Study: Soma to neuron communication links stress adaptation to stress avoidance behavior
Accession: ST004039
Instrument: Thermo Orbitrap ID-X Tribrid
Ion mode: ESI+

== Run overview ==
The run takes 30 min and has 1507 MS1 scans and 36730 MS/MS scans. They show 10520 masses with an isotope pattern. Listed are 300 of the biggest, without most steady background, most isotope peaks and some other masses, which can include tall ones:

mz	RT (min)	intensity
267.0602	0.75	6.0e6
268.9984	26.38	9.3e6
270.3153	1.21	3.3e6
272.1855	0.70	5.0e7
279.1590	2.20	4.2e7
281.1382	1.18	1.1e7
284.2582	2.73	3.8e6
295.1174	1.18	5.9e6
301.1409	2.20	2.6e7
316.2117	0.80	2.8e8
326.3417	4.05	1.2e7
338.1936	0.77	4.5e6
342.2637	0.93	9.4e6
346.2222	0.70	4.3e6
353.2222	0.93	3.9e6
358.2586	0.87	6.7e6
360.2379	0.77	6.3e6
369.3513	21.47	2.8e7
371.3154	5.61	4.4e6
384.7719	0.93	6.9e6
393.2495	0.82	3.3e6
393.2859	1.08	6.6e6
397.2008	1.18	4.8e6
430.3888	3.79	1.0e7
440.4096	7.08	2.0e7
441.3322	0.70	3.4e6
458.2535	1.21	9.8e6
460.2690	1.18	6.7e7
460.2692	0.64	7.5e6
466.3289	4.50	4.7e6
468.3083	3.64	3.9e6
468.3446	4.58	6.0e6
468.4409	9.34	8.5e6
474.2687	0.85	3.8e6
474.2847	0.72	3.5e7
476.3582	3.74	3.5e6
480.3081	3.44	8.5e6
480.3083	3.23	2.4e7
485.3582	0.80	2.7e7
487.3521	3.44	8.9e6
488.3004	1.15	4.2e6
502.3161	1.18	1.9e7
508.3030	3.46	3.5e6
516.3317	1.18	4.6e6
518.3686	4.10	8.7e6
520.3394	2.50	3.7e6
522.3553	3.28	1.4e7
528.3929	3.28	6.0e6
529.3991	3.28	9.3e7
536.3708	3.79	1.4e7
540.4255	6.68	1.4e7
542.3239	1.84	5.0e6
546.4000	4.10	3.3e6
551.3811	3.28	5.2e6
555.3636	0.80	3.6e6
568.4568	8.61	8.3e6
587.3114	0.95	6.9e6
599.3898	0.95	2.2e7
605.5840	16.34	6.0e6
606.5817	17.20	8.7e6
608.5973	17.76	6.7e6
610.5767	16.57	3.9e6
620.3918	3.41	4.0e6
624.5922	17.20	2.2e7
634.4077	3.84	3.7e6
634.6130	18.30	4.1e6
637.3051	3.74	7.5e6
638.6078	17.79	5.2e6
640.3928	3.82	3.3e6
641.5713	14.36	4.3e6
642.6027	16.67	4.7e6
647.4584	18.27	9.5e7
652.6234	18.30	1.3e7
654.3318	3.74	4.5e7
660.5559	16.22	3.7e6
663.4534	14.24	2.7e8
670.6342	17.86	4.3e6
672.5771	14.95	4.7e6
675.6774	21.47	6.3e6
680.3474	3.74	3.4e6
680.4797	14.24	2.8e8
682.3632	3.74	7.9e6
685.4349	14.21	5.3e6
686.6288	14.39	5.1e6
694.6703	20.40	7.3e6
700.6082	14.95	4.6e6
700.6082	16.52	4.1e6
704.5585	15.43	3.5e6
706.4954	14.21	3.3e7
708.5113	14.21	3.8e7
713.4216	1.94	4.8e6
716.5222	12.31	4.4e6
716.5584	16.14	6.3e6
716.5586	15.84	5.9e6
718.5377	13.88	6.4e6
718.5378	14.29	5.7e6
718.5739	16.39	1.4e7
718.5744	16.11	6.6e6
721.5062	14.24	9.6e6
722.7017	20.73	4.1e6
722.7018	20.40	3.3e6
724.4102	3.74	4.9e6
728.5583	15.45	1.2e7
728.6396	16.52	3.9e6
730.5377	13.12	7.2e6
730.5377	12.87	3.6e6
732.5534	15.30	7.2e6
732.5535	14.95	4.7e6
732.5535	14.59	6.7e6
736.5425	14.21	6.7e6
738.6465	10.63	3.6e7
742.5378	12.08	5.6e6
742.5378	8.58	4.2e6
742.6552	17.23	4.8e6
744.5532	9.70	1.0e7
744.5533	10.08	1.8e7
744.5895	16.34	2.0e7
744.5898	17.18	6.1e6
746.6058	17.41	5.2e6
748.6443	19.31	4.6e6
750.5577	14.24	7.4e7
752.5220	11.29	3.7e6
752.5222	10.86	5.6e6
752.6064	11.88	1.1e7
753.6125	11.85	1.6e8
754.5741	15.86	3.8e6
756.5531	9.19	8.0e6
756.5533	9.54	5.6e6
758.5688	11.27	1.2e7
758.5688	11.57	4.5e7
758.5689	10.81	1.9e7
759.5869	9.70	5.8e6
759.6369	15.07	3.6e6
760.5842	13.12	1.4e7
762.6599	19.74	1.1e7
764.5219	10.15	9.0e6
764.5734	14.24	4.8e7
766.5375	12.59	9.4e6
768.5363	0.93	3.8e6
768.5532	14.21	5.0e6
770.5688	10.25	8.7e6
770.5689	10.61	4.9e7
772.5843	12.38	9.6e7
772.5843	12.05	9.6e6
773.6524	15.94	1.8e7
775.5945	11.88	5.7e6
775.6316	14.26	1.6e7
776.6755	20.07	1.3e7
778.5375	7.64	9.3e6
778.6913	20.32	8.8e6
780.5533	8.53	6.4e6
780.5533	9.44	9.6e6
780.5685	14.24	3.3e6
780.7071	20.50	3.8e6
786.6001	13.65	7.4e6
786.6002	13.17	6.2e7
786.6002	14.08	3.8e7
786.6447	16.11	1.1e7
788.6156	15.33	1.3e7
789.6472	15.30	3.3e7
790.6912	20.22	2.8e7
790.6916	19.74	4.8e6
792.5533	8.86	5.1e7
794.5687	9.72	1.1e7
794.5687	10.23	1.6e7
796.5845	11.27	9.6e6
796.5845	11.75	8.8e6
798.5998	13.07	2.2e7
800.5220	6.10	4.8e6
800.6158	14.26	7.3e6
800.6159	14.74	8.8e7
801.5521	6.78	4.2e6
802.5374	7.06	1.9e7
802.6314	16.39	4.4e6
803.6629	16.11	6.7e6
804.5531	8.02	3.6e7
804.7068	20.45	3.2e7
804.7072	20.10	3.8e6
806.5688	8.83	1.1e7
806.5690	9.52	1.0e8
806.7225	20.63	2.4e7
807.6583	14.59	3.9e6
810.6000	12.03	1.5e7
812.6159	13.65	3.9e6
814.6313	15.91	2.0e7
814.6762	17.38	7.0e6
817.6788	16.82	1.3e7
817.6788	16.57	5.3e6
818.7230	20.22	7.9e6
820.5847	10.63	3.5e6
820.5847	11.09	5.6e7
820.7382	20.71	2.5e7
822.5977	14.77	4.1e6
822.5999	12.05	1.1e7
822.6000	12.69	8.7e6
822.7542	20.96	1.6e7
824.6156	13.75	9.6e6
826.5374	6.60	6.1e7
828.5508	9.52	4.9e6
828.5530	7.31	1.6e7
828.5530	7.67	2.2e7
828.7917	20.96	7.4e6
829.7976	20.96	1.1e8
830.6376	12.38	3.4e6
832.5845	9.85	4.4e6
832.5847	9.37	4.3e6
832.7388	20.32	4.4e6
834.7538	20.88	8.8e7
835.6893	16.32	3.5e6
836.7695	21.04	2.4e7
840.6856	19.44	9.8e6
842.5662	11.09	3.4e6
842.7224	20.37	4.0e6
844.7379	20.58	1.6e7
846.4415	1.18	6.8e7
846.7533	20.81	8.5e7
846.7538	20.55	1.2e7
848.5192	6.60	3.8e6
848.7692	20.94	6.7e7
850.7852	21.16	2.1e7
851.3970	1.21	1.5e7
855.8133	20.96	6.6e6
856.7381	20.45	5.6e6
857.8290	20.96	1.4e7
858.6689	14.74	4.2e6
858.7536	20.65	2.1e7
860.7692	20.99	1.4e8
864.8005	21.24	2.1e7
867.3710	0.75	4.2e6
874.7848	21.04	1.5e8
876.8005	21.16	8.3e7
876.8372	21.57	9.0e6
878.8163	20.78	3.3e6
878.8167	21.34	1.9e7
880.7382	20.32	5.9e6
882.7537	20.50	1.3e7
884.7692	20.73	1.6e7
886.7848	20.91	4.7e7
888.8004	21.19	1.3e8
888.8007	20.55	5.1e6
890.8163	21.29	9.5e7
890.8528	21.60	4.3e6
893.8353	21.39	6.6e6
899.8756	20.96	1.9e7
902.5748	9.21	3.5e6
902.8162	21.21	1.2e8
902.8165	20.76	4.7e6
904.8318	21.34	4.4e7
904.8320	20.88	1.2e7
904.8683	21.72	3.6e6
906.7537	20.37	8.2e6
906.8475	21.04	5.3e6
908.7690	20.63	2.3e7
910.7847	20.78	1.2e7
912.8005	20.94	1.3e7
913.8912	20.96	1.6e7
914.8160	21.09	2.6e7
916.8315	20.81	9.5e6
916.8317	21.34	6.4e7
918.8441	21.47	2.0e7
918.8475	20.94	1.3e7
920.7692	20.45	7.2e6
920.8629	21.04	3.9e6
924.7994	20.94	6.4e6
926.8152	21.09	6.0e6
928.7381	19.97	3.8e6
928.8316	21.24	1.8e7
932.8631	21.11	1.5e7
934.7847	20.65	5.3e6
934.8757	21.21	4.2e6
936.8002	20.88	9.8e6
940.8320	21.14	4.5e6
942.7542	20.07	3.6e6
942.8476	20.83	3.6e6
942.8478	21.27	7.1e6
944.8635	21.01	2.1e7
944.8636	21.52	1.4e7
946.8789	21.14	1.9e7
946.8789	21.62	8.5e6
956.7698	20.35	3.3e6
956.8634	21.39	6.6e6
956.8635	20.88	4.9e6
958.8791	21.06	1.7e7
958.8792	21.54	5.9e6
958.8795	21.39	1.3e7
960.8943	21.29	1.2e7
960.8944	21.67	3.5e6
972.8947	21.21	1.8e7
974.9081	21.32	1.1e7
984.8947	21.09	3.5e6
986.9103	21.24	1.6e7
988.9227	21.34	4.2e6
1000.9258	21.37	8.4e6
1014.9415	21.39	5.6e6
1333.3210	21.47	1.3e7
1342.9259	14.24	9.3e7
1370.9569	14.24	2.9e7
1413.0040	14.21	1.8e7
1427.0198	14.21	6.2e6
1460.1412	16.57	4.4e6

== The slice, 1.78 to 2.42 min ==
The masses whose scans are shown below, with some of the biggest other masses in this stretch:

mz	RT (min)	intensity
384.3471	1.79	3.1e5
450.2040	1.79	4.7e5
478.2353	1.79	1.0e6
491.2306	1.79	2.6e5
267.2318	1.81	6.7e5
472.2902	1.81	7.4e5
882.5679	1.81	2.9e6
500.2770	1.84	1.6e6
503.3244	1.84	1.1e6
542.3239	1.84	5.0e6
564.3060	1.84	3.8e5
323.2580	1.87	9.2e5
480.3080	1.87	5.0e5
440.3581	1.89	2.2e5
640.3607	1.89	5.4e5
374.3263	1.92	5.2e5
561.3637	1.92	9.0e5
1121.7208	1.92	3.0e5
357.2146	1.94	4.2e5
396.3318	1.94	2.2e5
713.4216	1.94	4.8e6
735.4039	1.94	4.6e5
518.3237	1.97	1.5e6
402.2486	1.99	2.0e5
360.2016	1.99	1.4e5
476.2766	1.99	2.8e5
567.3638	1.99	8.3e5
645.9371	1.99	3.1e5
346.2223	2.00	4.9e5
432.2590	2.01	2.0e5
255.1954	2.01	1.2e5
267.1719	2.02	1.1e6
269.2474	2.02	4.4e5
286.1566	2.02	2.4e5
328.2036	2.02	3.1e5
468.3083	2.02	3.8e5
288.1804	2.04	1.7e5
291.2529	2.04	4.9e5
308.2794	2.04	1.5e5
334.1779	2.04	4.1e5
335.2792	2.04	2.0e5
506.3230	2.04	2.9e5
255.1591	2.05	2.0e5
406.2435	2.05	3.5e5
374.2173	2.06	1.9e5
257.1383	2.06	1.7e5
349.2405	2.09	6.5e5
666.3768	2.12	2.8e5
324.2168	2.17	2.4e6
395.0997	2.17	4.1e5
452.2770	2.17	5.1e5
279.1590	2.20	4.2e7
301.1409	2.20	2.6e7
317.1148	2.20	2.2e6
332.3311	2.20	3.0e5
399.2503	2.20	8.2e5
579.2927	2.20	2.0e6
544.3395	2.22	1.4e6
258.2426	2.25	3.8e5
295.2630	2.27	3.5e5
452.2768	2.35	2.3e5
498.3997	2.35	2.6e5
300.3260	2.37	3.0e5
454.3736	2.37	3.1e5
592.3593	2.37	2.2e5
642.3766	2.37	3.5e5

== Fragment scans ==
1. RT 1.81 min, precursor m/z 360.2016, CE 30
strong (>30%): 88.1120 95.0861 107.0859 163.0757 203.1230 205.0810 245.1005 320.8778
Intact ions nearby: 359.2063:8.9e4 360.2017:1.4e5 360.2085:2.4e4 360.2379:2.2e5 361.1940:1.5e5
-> Tentative composition C17H30NO7+. This scan alone may not settle the call. (p = 0.74) The spectrum may be mixed.
Annotated peaks:
  m/z 88.1120 C5H14N+
  m/z 95.0861 C7H11+
  m/z 107.0859 C8H11+
  m/z 163.0757 C10H11O2+
  m/z 245.1005 C11H17O6+

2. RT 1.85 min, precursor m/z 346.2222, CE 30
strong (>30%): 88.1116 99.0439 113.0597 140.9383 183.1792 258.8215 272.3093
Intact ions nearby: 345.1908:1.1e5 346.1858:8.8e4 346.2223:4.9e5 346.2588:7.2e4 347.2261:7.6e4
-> Tentative composition C17H32NO6+. (p = 0.74).
Annotated peaks:
  m/z 88.1116 C5H14N+
  m/z 99.0439 C5H7O2+
  m/z 113.0597 C6H9O2+

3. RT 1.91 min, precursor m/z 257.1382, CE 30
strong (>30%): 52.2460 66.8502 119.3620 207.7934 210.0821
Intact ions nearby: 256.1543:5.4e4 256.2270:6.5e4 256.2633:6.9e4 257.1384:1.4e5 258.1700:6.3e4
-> Tentative composition C13H21O5+. This ion alone may not settle the call. Much of the strong signal is not assigned to this ion.

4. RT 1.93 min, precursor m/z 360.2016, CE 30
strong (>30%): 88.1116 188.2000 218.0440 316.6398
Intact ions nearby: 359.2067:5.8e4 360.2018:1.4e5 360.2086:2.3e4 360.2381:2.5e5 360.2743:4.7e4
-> Tentative composition C17H30NO7+. This ion alone may not settle the call. (p = 0.67) The spectrum may be mixed.
Annotated peaks:
  m/z 88.1116 C5H14N+
  m/z 188.2000 C11H26NO+

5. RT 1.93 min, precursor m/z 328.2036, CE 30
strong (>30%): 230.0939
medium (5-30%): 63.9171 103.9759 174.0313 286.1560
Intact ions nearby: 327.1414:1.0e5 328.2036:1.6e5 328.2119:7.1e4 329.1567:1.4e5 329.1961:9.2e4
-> Formula candidates: C17H31NO3P+ 0.13. The spectrum may be mixed.

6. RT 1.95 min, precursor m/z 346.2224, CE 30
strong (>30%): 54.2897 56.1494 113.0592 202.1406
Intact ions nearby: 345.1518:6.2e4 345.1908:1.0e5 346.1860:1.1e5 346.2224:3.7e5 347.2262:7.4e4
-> The ion is C17H32NO6+. This scan alone may not settle the call.

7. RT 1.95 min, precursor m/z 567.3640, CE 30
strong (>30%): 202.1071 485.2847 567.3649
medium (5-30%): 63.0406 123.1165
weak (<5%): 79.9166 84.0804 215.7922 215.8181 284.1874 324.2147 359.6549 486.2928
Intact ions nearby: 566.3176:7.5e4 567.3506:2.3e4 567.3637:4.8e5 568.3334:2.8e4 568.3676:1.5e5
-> C30H51N2O8+; most likely C30H50N2O8 as [M+H]+. No structure assigned. (p = 0.73).
Annotated peaks:
  m/z 84.0804 C5H10N+
  m/z 123.1165 C9H15+
  m/z 202.1071 C9H16NO4+
  m/z 485.2847 C24H41N2O8+
  m/z 567.3649 C30H51N2O8+ precursor

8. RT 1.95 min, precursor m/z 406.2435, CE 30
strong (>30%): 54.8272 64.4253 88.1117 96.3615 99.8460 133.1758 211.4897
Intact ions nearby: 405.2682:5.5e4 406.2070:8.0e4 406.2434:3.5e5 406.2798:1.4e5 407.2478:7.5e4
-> Tentative composition C19H36NO8+. This scan alone may not settle the call. Much of the strong signal is not assigned to this ion.

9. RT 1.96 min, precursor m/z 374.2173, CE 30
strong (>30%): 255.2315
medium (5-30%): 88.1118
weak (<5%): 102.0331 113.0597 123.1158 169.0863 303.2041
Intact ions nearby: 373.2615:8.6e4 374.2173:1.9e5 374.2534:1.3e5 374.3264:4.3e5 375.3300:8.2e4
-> Tentative composition C18H32NO7+. This scan alone may not settle the call. (p = 0.84) The spectrum may be mixed.
Annotated peaks:
  m/z 88.1118 C5H14N+
  m/z 113.0597 C6H9O2+
  m/z 255.2315 C16H31O2+

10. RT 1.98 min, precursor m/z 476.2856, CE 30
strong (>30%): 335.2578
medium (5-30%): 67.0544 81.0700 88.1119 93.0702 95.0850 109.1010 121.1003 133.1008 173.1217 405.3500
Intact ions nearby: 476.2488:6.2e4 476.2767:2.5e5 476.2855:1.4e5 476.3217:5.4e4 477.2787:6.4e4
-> Formula candidates: C23H42NO9+ 0.83. Under C23H42NO9+: fragments: 335.2578 C21H35O3+, 133.1008 C10H13+, 121.1003 C9H13+, 109.1010 C8H13+, 95.0850 C7H11+, 93.0702 C7H9+, 81.0700 C6H9+, 67.0544 C5H7+. The spectrum may be mixed.

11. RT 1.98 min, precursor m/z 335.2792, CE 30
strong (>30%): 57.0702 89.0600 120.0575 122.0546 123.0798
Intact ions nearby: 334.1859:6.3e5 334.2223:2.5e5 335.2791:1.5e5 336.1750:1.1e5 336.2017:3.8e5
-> Tentative composition C18H39O5+. This scan alone may not settle the call. The spectrum may be mixed.

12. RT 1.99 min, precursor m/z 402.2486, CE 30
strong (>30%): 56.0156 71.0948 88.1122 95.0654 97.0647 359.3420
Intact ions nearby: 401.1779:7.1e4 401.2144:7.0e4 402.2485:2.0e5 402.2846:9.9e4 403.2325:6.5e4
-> Tentative composition C20H36NO7+. This scan alone may not settle the call. Much of the strong signal is not assigned to this ion. The spectrum may be mixed.

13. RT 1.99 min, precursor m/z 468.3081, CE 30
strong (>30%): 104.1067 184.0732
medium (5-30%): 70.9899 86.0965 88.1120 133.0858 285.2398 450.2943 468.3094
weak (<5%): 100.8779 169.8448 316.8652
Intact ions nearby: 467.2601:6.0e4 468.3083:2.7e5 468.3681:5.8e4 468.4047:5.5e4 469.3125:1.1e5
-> lysophosphatidylcholine; LPC 14:0; C22H46NO7P; [M+H]+.
Annotated peaks:
  m/z 86.0965 C5H12N+
  m/z 88.1120 C5H14N+
  m/z 104.1067 C5H14NO+
  m/z 133.0858 C6H13O3+
  m/z 184.0732 C5H15NO4P+
  m/z 468.3094 C22H47NO7P+ precursor

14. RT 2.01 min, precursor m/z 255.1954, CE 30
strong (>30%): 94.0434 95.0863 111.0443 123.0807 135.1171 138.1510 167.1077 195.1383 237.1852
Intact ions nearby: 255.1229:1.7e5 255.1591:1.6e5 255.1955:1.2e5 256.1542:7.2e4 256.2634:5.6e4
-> The ion is C15H27O3+. (p = 0.90).
Annotated peaks:
  m/z 95.0863 C7H11+
  m/z 111.0443 C6H7O2+
  m/z 123.0807 C8H11O+
  m/z 135.1171 C10H15+
  m/z 195.1383 C12H19O2+
  m/z 237.1852 C15H25O2+

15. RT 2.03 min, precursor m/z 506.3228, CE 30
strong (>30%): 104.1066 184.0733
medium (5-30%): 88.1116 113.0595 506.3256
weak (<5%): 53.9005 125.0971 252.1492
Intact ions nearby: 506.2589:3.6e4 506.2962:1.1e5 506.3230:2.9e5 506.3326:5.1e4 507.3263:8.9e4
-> Level 3: LPC 17:2 | C25H48NO7P | [M+H]+.
Annotated peaks:
  m/z 88.1116 C5H14N+
  m/z 104.1066 C5H14NO+
  m/z 113.0595 C6H9O2+
  m/z 184.0733 C5H15NO4P+
  m/z 506.3256 C25H49NO7P+ precursor

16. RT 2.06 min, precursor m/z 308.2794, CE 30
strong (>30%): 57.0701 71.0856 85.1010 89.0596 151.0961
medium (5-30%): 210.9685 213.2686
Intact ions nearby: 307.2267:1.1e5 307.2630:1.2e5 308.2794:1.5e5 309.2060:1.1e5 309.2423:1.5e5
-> C16H38NO4+; most likely C16H34O4 as [M+NH4]+. No structure assigned. (p = 0.94). Class: Organooxygen compounds.
Candidates for C16H34O4 [M+NH4]+, with the chance of each:
  2-[2-(2-decoxyethoxy)ethoxy]ethanol, CCCCCCCCCCOCCOCCOCCO 0.48
  none of these 0.52
Annotated peaks:
  m/z 57.0701 C4H9+
  m/z 71.0856 C5H11+
  m/z 85.1010 C6H13+
  m/z 151.0961 C6H15O4+

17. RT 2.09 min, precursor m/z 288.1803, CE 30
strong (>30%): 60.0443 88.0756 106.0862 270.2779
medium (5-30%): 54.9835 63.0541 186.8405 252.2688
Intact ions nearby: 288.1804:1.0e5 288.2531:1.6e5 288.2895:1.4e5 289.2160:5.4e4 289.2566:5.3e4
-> Tentative composition C14H26NO5+. (p = 0.76) The spectrum may be mixed.
Annotated peaks:
  m/z 60.0443 C2H6NO+
  m/z 88.0756 C4H10NO+
  m/z 106.0862 C4H12NO2+

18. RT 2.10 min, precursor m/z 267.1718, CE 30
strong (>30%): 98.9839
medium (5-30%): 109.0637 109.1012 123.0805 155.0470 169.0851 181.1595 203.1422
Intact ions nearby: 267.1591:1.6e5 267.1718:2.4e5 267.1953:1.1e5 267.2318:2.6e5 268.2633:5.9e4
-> [M+H]+ of C12H27O4P, probably Tributyl phosphate, CCCCOP(=O)(OCCCC)OCCCC. (p = 0.86) Class: Organic phosphoric acids and derivatives. The spectrum may be mixed.
Candidates for C12H27O4P [M+H]+, with the chance of each:
  Tributyl phosphate, CCCCOP(=O)(OCCCC)OCCCC 0.86
  none of these 0.14
Annotated peaks:
  m/z 98.9839 H4O4P+
  m/z 109.0637 C7H9O+
  m/z 109.1012 C8H13+
  m/z 123.0805 C8H11O+
  m/z 155.0470 C4H12O4P+

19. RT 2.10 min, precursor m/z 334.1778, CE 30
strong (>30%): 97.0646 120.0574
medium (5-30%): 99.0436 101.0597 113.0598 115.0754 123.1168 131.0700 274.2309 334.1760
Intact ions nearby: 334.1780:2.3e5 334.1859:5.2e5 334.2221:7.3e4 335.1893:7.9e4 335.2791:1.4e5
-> Formula candidates: C15H29NO5P+ 0.63; C16H29ClNO4+ 0.32. If right, neutral C15H28NO5P, [M+H]+. Under C15H29NO5P+: fragment formulas: 123.1168 C9H15+, 115.0754 C6H11O2+, 113.0598 C6H9O2+, 101.0597 C5H9O2+, 99.0436 C5H7O2+, 97.0646 C6H9O+. The spectrum may be mixed.

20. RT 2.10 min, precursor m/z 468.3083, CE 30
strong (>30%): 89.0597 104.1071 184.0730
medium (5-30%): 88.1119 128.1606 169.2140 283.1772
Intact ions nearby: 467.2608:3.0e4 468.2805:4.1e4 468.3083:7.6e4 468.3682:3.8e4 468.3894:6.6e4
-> The ion is C22H47NO7P+. (p = 1.00). Class: Glycerophospholipids.
Annotated peaks:
  m/z 88.1119 C5H14N+
  m/z 89.0597 C4H9O2+
  m/z 104.1071 C5H14NO+
  m/z 184.0730 C5H15NO4P+

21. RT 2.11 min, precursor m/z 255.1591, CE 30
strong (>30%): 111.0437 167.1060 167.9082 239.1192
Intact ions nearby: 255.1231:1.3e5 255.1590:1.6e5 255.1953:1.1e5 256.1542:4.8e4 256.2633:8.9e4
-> Tentative composition C14H23O4+. This scan alone may not settle the call. (p = 0.73) The spectrum may be mixed.
Annotated peaks:
  m/z 111.0437 C6H7O2+
  m/z 167.1060 C10H15O2+

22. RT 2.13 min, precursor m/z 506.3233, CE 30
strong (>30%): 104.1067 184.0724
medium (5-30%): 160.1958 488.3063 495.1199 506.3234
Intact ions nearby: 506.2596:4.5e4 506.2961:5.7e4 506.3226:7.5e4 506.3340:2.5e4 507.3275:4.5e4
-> C25H49NO7P+; most likely C25H48NO7P as [M+H]+. No structure assigned. (p = 0.86) Class: Glycerophospholipids. This scan alone may not settle the call. The spectrum may be mixed.
Annotated peaks:
  m/z 104.1067 C5H14NO+
  m/z 184.0724 C5H15NO4P+
  m/z 506.3234 C25H49NO7P+ precursor

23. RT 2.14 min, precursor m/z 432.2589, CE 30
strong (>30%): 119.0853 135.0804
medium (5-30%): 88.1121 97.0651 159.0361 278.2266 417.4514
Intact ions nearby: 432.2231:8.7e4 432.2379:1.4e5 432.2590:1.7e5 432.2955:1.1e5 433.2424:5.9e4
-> Low-mass fragments fit 135.0804 C9H11O+, 119.0853 C9H11+, 97.0651 C6H9O+, 88.1121 C5H14N+. The spectrum may be mixed.

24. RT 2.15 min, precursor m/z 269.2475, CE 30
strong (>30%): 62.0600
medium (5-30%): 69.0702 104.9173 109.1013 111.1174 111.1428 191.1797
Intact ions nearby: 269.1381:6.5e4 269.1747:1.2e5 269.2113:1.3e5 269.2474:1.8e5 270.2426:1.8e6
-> Tentative composition C17H33O2+. This scan alone may not settle the call. Much of the strong signal is not assigned to this ion. The spectrum may be mixed.

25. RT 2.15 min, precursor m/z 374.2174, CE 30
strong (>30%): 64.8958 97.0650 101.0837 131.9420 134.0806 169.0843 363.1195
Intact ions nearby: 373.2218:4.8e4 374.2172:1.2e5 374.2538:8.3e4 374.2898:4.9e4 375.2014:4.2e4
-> Tentative composition C18H32NO7+. This ion alone may not settle the call. The spectrum may be mixed.

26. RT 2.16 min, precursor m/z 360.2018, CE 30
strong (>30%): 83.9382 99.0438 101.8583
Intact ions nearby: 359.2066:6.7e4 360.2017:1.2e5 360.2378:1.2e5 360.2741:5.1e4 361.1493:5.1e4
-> Tentative composition C17H30NO7+. This scan alone may not settle the call. The spectrum may be mixed.

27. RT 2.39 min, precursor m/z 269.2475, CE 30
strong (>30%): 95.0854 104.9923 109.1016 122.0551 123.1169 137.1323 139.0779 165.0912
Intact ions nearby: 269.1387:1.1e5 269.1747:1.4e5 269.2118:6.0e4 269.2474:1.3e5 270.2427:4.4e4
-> Tentative composition C17H33O2+. (p = 0.86) The spectrum may be mixed.
Annotated peaks:
  m/z 95.0854 C7H11+
  m/z 109.1016 C8H13+
  m/z 123.1169 C9H15+
  m/z 137.1323 C10H17+

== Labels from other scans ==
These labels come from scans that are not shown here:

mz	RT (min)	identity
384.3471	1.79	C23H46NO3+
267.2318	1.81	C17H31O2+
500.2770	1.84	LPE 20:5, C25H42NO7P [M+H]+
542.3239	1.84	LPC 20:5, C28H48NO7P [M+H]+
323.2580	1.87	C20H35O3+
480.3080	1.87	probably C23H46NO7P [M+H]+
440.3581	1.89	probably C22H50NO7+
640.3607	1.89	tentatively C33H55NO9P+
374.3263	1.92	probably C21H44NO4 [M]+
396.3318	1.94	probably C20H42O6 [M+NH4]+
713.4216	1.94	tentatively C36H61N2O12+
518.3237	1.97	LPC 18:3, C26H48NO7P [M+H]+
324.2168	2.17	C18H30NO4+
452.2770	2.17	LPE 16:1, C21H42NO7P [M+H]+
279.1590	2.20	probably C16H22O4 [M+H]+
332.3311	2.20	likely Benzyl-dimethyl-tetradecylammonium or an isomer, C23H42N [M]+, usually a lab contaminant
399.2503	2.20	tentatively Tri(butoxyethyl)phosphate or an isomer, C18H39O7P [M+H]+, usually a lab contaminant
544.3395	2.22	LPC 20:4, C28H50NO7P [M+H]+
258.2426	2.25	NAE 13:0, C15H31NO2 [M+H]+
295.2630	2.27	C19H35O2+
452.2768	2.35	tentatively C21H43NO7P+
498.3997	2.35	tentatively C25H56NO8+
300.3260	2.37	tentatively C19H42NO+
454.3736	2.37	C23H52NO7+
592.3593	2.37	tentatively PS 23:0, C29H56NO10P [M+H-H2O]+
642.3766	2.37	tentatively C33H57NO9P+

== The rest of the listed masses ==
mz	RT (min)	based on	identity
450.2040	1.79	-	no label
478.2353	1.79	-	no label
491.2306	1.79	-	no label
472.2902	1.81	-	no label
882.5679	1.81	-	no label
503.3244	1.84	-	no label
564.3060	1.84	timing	probably [M+Na]+ of the molecule that gives 542.3239 (LPC 20:5)
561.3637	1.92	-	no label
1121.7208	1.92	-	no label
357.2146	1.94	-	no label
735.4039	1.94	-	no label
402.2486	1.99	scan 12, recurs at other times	tentatively C20H36NO7+ (the spectrum may be mixed) (perhaps background, or a peak's tail)
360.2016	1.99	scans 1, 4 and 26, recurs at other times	tentatively C17H30NO7+ (the spectrum may be mixed) (perhaps background, or a peak's tail)
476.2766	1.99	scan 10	no label
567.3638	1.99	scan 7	probably C30H50N2O8 [M+H]+
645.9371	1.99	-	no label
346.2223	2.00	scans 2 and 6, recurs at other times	tentatively C17H32NO6+ (perhaps background, or a peak's tail)
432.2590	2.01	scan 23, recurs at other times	no label (perhaps background, or a peak's tail)
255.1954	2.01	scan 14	C15H27O3+
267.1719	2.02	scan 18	likely Tributyl phosphate, C12H27O4P [M+H]+ (the spectrum may be mixed), usually a lab contaminant
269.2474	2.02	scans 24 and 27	tentatively C17H33O2+ (the spectrum may be mixed)
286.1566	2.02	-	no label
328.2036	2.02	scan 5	no label
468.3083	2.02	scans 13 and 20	LPC 14:0, C22H46NO7P [M+H]+
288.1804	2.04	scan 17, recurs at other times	tentatively C14H26NO5+ (the spectrum may be mixed) (perhaps background, or a peak's tail)
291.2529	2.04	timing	probably [M+H]+ of the molecule that gives 308.2794 (C16H34O4)
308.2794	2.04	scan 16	probably C16H34O4 [M+NH4]+
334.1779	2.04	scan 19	no label
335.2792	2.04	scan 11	tentatively C18H39O5+ (the spectrum may be mixed)
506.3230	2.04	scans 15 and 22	LPC 17:2, C25H48NO7P [M+H]+
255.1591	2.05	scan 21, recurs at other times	tentatively C14H23O4+ (the spectrum may be mixed) (perhaps background, or a peak's tail)
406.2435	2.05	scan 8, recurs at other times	tentatively C19H36NO8+ (the spectrum may be mixed) (perhaps background, or a peak's tail)
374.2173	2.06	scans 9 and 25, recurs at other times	tentatively C18H32NO7+ (the spectrum may be mixed) (perhaps background, or a peak's tail)
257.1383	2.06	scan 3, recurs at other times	tentatively C13H21O5+ (the spectrum may be mixed) (perhaps background, or a peak's tail)
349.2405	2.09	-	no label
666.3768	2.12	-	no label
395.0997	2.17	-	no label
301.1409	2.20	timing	probably [M+Na]+ of the molecule that gives 279.1590 (C16H22O4)
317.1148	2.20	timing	probably [M+K]+ of the molecule that gives 279.1590 (C16H22O4)
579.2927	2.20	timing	probably [2M+Na]+ of the molecule that gives 279.1590 (C16H22O4)

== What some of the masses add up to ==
- At 1.84 min, 2 masses probably come from one molecule, LPC 20:5 (C28H48NO7P): 542.3239 [M+H]+ and 564.3060 [M+Na]+.
- At 2.04 min, 2 masses probably come from one molecule, C16H34O4: 308.2794 [M+NH4]+ and 291.2529 [M+H]+.
- At 2.20 min, 4 masses probably come from one molecule, C16H22O4: 279.1590 [M+H]+, 301.1409 [M+Na]+, 317.1148 [M+K]+ and 579.2927 [2M+Na]+.